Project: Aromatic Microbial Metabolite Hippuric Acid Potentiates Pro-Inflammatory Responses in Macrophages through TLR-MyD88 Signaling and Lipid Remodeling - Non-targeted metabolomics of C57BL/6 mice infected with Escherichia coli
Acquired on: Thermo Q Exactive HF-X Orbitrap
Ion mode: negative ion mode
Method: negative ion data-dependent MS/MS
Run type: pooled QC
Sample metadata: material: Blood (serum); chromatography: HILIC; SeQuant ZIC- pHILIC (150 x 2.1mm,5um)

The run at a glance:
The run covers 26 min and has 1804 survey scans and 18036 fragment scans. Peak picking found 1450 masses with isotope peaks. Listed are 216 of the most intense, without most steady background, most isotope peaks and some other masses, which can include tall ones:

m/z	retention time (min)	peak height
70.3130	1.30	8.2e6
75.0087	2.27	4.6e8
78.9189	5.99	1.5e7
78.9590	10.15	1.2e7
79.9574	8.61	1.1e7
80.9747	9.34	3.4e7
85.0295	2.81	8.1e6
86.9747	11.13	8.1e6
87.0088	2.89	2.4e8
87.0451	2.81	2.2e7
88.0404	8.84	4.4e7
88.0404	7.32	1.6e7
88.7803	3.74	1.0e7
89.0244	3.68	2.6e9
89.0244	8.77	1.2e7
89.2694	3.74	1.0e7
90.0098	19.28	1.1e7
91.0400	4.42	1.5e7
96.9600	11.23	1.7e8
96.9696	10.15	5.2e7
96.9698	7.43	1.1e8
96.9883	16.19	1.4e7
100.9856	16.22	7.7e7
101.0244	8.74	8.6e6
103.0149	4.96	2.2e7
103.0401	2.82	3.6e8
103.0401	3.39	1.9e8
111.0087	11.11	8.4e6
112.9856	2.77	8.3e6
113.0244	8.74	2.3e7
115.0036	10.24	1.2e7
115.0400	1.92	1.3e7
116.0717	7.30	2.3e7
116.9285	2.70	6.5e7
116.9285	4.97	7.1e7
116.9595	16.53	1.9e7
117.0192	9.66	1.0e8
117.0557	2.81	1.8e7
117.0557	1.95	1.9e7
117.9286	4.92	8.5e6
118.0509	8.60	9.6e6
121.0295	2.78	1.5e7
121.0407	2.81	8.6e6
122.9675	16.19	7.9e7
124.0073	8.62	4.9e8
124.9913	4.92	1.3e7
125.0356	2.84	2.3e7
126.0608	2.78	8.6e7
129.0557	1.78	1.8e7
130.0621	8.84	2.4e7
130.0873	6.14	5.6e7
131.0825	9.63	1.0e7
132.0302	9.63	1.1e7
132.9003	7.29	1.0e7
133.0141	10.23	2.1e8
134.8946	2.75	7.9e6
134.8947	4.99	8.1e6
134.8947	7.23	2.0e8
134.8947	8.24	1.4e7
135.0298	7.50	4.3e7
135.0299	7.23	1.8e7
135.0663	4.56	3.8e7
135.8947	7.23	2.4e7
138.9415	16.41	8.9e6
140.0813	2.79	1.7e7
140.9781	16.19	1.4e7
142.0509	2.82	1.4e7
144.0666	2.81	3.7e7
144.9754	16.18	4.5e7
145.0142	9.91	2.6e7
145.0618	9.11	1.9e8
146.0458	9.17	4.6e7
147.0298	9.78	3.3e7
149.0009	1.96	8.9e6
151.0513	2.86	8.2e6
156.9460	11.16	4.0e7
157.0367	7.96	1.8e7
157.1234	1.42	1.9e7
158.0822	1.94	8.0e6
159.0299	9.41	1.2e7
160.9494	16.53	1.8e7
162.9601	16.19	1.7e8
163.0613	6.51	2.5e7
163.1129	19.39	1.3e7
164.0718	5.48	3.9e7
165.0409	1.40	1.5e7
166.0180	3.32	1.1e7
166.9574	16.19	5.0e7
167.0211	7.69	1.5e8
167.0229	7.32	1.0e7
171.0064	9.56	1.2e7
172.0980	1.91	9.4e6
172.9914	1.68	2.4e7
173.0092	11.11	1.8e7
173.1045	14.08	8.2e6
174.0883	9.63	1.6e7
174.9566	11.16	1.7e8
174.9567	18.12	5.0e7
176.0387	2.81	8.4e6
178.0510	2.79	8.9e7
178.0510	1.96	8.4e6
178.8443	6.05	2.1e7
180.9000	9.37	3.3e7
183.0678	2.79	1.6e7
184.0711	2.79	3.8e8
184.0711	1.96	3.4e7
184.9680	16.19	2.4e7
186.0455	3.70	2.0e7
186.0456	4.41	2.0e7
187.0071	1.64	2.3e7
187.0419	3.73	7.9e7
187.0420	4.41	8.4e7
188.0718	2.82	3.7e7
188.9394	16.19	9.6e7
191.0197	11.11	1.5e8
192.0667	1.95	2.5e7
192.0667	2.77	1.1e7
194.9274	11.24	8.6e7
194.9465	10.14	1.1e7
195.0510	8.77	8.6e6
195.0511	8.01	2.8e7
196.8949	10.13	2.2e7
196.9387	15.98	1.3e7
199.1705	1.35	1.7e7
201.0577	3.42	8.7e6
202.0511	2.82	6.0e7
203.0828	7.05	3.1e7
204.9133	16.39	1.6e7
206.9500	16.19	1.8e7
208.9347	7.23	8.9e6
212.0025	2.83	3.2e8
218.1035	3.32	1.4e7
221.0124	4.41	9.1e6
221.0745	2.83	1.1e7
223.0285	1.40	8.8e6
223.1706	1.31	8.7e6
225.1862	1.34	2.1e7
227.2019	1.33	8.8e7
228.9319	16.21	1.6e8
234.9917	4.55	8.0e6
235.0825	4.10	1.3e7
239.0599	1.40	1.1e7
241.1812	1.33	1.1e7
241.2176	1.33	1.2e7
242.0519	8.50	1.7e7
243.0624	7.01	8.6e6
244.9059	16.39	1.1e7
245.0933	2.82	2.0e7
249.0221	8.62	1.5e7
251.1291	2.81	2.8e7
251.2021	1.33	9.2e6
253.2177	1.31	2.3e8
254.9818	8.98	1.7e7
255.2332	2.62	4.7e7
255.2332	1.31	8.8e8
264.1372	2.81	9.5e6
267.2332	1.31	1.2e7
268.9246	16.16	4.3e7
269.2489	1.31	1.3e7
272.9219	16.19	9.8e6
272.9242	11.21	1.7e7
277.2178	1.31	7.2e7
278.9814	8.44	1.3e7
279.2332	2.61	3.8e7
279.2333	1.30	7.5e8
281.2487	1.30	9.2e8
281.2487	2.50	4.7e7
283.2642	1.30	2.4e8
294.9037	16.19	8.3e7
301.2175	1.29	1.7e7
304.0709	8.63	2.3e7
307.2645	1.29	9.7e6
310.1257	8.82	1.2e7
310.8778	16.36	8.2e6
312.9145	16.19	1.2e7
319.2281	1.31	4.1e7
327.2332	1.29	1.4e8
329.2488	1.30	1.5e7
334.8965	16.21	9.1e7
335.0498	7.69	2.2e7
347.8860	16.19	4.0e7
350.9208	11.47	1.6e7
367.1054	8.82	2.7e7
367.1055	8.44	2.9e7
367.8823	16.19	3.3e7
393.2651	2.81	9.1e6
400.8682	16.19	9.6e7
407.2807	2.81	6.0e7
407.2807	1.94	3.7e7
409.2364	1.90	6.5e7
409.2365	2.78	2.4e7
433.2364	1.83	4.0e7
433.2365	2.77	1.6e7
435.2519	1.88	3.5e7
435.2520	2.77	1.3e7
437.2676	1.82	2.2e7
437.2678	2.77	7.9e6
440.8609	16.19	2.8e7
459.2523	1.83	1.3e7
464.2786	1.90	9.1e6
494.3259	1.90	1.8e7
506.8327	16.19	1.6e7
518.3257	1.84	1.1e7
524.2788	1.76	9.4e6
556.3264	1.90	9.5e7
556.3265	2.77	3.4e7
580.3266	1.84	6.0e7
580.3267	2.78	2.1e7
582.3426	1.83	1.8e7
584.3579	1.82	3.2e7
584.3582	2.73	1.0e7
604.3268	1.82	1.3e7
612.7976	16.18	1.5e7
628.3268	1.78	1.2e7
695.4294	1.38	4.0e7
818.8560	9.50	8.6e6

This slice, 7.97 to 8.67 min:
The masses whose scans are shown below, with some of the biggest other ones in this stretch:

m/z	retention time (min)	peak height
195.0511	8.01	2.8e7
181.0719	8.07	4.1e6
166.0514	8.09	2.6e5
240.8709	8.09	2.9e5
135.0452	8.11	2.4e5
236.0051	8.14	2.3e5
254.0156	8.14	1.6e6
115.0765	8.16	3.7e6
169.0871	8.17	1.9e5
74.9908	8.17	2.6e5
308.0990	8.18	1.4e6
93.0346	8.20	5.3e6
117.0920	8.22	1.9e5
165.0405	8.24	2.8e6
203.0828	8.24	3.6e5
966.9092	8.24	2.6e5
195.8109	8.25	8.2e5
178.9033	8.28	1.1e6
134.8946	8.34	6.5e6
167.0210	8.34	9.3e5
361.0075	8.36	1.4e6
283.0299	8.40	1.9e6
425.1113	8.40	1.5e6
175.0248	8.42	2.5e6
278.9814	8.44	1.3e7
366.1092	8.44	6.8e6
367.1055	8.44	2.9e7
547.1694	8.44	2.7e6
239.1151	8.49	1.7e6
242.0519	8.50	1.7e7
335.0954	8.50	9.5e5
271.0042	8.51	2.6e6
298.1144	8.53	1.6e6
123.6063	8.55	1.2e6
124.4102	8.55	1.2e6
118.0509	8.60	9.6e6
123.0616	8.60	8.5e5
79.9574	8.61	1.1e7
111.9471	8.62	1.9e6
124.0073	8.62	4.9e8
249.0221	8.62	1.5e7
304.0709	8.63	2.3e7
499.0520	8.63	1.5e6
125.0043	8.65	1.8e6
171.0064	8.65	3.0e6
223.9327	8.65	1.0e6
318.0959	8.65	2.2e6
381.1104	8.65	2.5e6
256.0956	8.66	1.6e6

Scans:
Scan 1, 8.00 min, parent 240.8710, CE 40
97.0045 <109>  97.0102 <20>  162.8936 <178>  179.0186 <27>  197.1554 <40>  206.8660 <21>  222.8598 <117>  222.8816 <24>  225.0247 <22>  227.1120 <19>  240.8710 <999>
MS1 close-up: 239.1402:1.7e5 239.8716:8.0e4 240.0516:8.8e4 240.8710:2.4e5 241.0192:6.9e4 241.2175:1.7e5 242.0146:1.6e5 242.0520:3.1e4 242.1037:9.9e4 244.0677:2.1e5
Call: Reads as inorganic or metal-containing ion.

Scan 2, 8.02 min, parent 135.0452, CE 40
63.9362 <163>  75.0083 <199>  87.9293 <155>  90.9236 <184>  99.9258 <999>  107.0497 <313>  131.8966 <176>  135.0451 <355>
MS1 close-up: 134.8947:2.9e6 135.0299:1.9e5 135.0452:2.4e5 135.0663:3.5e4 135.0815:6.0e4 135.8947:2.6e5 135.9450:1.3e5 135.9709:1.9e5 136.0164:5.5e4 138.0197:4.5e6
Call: Likely formula C8H8O2 ([M-H]-, ion C8H7O2-). The spectrum may be mixed.

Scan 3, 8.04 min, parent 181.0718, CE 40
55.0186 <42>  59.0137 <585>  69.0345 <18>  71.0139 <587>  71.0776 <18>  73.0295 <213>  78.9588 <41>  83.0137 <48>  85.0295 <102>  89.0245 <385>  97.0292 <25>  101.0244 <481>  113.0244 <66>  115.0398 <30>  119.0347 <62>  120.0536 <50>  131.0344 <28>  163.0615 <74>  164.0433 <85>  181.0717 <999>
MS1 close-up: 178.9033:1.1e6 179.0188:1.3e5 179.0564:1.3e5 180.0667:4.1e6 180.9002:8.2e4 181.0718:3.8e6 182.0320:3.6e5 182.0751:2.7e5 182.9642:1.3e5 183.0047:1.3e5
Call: [M-H]- of C6H14O6. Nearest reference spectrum Mannitol, OCC(O)C(O)C(O)C(O)CO; the fit is partial, so an isomer is as likely. Belongs to Organic oxygen compounds / Organooxygen compounds.
Peak assignments:
55.0186 = C3H3O-
59.0137 = C2H3O2-
69.0345 = C4H5O-
71.0139 = C3H3O2-
73.0295 = C3H5O2-
83.0137 = C4H3O2-
85.0295 = C4H5O2-
89.0245 = C3H5O3- (C3H8O3 lost)
97.0292 = C5H5O2-
101.0244 = C4H5O3-
113.0244 = C5H5O3-
115.0398 = C5H7O3-
119.0347 = C4H7O4- (C2H6O2 lost)
131.0344 = C5H7O4-
163.0615 = C6H11O5- (H2O lost)
181.0717 = precursor

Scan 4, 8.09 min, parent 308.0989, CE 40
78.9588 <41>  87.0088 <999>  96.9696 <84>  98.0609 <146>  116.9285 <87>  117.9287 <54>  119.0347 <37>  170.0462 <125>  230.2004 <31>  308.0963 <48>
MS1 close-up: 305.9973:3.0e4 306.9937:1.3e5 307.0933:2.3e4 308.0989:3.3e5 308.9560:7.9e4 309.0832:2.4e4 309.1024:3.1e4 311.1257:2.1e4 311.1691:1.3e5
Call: Likely N-acetylneuraminate, CC(=O)NC1C(O)CC(O)(C(=O)O)OC1C(O)C(O)CO (C11H19NO9, [M-H]-). Class: Organooxygen compounds.
Peak assignments:
87.0088 = C3H3O3-
98.0609 = C5H8NO-
170.0462 = C7H8NO4-
308.0963 = precursor
Structure candidates for C11H19NO9 [M-H]-, most likely first:
78% N-acetylneuraminate, CC(=O)NC1C(O)CC(O)(C(=O)O)OC1C(O)C(O)CO
8% Aceneuramic acid, CC(=O)NC(C(O)CC(=O)C(=O)O)C(O)C(O)C(O)CO
14% other

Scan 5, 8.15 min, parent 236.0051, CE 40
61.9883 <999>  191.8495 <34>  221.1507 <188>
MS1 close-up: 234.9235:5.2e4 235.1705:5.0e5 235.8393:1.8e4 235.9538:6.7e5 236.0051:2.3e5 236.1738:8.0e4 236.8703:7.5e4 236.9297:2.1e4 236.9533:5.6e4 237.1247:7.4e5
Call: Best ion formula, uncertain: C6H6NO9-. The spectrum may be mixed.

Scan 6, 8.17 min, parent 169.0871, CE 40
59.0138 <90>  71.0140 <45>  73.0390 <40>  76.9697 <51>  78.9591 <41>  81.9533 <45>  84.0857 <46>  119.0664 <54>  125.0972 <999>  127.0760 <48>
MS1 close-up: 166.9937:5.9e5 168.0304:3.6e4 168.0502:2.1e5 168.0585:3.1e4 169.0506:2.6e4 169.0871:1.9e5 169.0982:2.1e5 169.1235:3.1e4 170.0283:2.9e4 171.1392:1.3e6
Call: Likely formula C9H14O3 ([M-H]-, ion C9H13O3-).
Peak assignments:
59.0138 = C2H3O2-
71.0140 = C3H3O2- (C6H10O lost)
125.0972 = C8H13O- (CO2 lost)
127.0760 = C7H11O2- (C2H2O lost)
Structure candidates for C9H14O3 [M-H]-, most likely first:
13% CC(=O)C1CC(C(=O)O)C1(C)C
87% other

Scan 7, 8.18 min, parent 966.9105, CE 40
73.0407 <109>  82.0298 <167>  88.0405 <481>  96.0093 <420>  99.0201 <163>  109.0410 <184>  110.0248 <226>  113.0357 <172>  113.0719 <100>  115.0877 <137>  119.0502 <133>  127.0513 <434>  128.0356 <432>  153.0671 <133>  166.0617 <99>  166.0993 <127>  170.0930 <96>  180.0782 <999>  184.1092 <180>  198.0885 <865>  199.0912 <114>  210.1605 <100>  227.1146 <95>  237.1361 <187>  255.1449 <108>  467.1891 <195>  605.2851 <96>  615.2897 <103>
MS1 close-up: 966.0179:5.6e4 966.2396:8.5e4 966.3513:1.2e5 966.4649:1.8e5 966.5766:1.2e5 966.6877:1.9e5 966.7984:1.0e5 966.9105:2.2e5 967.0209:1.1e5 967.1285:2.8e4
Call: Not annotated. The spectrum may be mixed.

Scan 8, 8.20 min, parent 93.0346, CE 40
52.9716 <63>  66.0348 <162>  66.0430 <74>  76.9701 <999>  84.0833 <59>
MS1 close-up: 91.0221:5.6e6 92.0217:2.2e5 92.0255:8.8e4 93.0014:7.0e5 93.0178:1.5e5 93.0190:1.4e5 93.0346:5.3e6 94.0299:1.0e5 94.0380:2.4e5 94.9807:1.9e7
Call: Best ion formula, uncertain: C6H5O-. Some main peaks are unassigned, so the spectrum may be mixed.

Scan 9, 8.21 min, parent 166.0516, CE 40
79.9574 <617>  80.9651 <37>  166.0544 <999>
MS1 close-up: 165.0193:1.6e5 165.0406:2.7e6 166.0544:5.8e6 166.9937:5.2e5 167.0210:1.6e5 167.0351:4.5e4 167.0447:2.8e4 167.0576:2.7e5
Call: Likely formula C5H13NO3S ([M-H]-, ion C5H12NO3S-). Class: Organic sulfonic acids and derivatives.
Peak assignments:
80.9651 = HO3S- (C5H11N lost)
166.0544 = precursor
Structure candidates for C5H13NO3S [M-H]-, most likely first:
4% 5-aminopentane-1-sulfonic acid, NCCCCCS(=O)(=O)O
4% 2-(propylamino)ethanesulfonic acid, CCCNCCS(=O)(=O)O
4% 2-methyl-1-(methylamino)propane-1-sulfonic acid, CNC(C(C)C)S(=O)(=O)O
4% 3-amino-2-methylbutane-2-sulfonic acid, CC(N)C(C)(C)S(=O)(=O)O
84% other

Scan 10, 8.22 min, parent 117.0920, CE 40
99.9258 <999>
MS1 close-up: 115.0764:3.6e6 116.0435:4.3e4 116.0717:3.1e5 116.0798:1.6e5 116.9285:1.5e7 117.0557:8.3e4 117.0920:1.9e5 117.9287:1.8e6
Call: Best ion formula, uncertain: C6H13O2-. The spectrum may be mixed.

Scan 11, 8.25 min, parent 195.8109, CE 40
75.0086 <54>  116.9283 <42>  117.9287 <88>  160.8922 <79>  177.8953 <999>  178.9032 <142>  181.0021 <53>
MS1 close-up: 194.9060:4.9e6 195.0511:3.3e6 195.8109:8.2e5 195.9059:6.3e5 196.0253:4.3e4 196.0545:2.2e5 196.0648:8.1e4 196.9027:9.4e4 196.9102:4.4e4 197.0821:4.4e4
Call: Reads as inorganic or metal-containing ion. The spectrum may be mixed.

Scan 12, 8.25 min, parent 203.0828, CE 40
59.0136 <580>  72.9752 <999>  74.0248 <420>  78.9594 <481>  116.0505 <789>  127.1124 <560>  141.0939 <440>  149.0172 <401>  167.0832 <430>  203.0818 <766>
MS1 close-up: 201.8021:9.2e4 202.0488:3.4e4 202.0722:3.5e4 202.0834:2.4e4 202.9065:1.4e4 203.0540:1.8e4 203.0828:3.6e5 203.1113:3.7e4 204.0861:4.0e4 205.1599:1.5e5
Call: Best ion formula, uncertain: C11H11N2O2-.

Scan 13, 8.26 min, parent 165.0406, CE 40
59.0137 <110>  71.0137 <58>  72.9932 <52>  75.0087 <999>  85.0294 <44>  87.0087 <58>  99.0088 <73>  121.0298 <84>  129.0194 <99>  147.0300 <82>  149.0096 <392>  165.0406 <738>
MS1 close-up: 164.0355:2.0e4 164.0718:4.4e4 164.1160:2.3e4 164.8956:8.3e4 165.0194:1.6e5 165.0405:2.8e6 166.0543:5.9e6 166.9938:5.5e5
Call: Likely formula C5H10O6 ([M-H]-, ion C5H9O6-). Class: Organooxygen compounds.
Peak assignments:
59.0137 = C2H3O2-
71.0137 = C3H3O2- (C2H6O4 lost)
72.9932 = C2HO3- (C3H8O3 lost)
75.0087 = C2H3O3- (C3H6O3 lost)
85.0294 = C4H5O2- (CH4O4 lost)
87.0087 = C3H3O3- (C2H6O3 lost)
99.0088 = C4H3O3-
129.0194 = C5H5O4- (2 H2O lost)
147.0300 = C5H7O5- (H2O lost)
149.0096 = C4H5O6- (CH4 lost)
165.0406 = precursor
Structure candidates for C5H10O6 [M-H]-, most likely first:
58% Xylonic acid, O=C(O)C(O)C(O)C(O)CO
42% other

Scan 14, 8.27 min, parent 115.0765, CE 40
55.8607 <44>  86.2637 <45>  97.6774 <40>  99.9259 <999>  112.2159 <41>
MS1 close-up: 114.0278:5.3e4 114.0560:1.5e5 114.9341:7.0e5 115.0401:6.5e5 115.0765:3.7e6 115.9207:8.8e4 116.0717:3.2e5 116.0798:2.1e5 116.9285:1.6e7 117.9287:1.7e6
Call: Composition C6H11O2-; not identified further. May be an in-source fragment. Some main peaks are unassigned, so the spectrum may be mixed.

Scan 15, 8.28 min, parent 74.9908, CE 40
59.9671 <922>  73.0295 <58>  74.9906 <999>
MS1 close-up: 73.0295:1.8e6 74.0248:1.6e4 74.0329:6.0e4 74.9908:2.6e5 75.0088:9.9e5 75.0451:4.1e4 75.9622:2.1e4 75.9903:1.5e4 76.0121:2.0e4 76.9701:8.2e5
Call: Likely formula C2H4OS ([M-H]-, ion C2H3OS-). The spectrum may be mixed.
Structure candidates for C2H4OS [M-H]-, most likely first:
43% Thioacetic acid, CC(=O)S
57% other

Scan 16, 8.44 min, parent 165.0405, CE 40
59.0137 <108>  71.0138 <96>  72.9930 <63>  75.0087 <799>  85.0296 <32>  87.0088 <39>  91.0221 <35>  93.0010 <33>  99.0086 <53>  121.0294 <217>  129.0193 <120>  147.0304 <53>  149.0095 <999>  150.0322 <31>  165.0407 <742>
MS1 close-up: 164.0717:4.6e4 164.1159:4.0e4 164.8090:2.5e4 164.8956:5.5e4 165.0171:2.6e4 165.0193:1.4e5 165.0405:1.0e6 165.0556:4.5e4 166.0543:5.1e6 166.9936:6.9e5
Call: Composition C5H9O6-; not identified further. Class: Organooxygen compounds. A better scan would help confirm this.
Peak assignments:
59.0137 = C2H3O2-
71.0138 = C3H3O2- (C2H6O4 lost)
72.9930 = C2HO3- (C3H8O3 lost)
75.0087 = C2H3O3- (C3H6O3 lost)
99.0086 = C4H3O3-
129.0193 = C5H5O4- (2 H2O lost)
147.0304 = C5H7O5- (H2O lost)
149.0095 = C4H5O6- (CH4 lost)
165.0407 = precursor

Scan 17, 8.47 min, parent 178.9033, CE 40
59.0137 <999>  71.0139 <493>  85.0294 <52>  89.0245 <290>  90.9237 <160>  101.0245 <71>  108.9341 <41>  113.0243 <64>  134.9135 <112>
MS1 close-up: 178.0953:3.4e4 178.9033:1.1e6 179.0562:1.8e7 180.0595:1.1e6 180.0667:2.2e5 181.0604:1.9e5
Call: Reads as inorganic or metal-containing ion. A better scan would help confirm this. The spectrum may be mixed.

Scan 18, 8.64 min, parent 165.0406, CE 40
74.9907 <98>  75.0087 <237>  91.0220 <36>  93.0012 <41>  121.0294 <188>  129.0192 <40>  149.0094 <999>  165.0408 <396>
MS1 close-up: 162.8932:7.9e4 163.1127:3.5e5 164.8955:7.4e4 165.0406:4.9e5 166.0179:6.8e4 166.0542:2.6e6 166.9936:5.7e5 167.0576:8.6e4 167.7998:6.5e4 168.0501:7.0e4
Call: Composition C5H9O6-; not identified further. Class: Organooxygen compounds. A better scan would help confirm this.
Peak assignments:
75.0087 = C2H3O3- (C3H6O3 lost)
129.0192 = C5H5O4- (2 H2O lost)
149.0094 = C4H5O6- (CH4 lost)
165.0408 = precursor

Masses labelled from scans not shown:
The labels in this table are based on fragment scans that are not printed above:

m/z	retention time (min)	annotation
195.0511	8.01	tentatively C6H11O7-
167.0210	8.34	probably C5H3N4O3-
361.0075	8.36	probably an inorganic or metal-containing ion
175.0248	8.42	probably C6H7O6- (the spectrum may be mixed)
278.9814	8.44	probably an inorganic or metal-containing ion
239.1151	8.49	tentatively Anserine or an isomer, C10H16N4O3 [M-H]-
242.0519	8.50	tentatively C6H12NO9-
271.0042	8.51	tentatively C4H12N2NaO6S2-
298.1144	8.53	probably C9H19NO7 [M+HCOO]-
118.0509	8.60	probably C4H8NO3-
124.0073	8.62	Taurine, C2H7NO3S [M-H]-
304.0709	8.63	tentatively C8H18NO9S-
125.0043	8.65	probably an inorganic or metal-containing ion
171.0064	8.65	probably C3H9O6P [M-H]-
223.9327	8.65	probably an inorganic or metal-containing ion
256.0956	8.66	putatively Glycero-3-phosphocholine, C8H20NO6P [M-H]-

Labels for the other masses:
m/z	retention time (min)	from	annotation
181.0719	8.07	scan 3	tentatively Mannitol or an isomer, C6H14O6 [M-H]-
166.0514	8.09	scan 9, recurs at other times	probably C5H13NO3S [M-H]- (perhaps background, or a peak's tail)
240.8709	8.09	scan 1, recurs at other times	probably an inorganic or metal-containing ion (perhaps background, or a peak's tail)
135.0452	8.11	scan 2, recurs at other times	probably C8H8O2 [M-H]- (the spectrum may be mixed) (perhaps background, or a peak's tail)
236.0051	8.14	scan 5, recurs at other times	tentatively C6H6NO9- (the spectrum may be mixed) (perhaps background, or a peak's tail)
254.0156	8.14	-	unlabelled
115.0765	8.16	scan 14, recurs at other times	probably C6H11O2- (the spectrum may be mixed) (perhaps background, or a peak's tail)
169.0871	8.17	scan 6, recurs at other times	probably C9H14O3 [M-H]- (perhaps background, or a peak's tail)
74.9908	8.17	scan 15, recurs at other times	probably C2H4OS [M-H]- (the spectrum may be mixed) (perhaps background, or a peak's tail)
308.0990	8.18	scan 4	likely N-acetylneuraminate, C11H19NO9 [M-H]-
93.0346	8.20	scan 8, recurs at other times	tentatively C6H5O- (the spectrum may be mixed) (perhaps background, or a peak's tail)
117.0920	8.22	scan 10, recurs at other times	tentatively C6H13O2- (the spectrum may be mixed) (perhaps background, or a peak's tail)
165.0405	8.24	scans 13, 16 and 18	probably C5H10O6 [M-H]-
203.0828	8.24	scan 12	tentatively C11H11N2O2-
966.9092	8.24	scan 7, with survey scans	probably an isotope peak of 966.2405
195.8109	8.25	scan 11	probably an inorganic or metal-containing ion
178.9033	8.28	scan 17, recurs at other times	probably an inorganic or metal-containing ion (perhaps background, or a peak's tail)
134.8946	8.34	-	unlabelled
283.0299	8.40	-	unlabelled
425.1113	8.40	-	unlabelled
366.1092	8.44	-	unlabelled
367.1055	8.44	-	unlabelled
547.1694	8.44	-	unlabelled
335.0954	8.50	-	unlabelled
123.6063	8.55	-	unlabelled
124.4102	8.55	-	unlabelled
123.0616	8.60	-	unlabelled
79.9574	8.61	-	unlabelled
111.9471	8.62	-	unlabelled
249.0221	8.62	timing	probably [2M-H]- of the molecule that gives 124.0073 (Taurine)
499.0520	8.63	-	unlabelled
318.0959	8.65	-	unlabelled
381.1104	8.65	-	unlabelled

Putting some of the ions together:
- At 8.62 min, 2 masses probably come from one molecule, Taurine (C2H7NO3S): 124.0073 [M-H]- and 249.0221 [2M-H]-.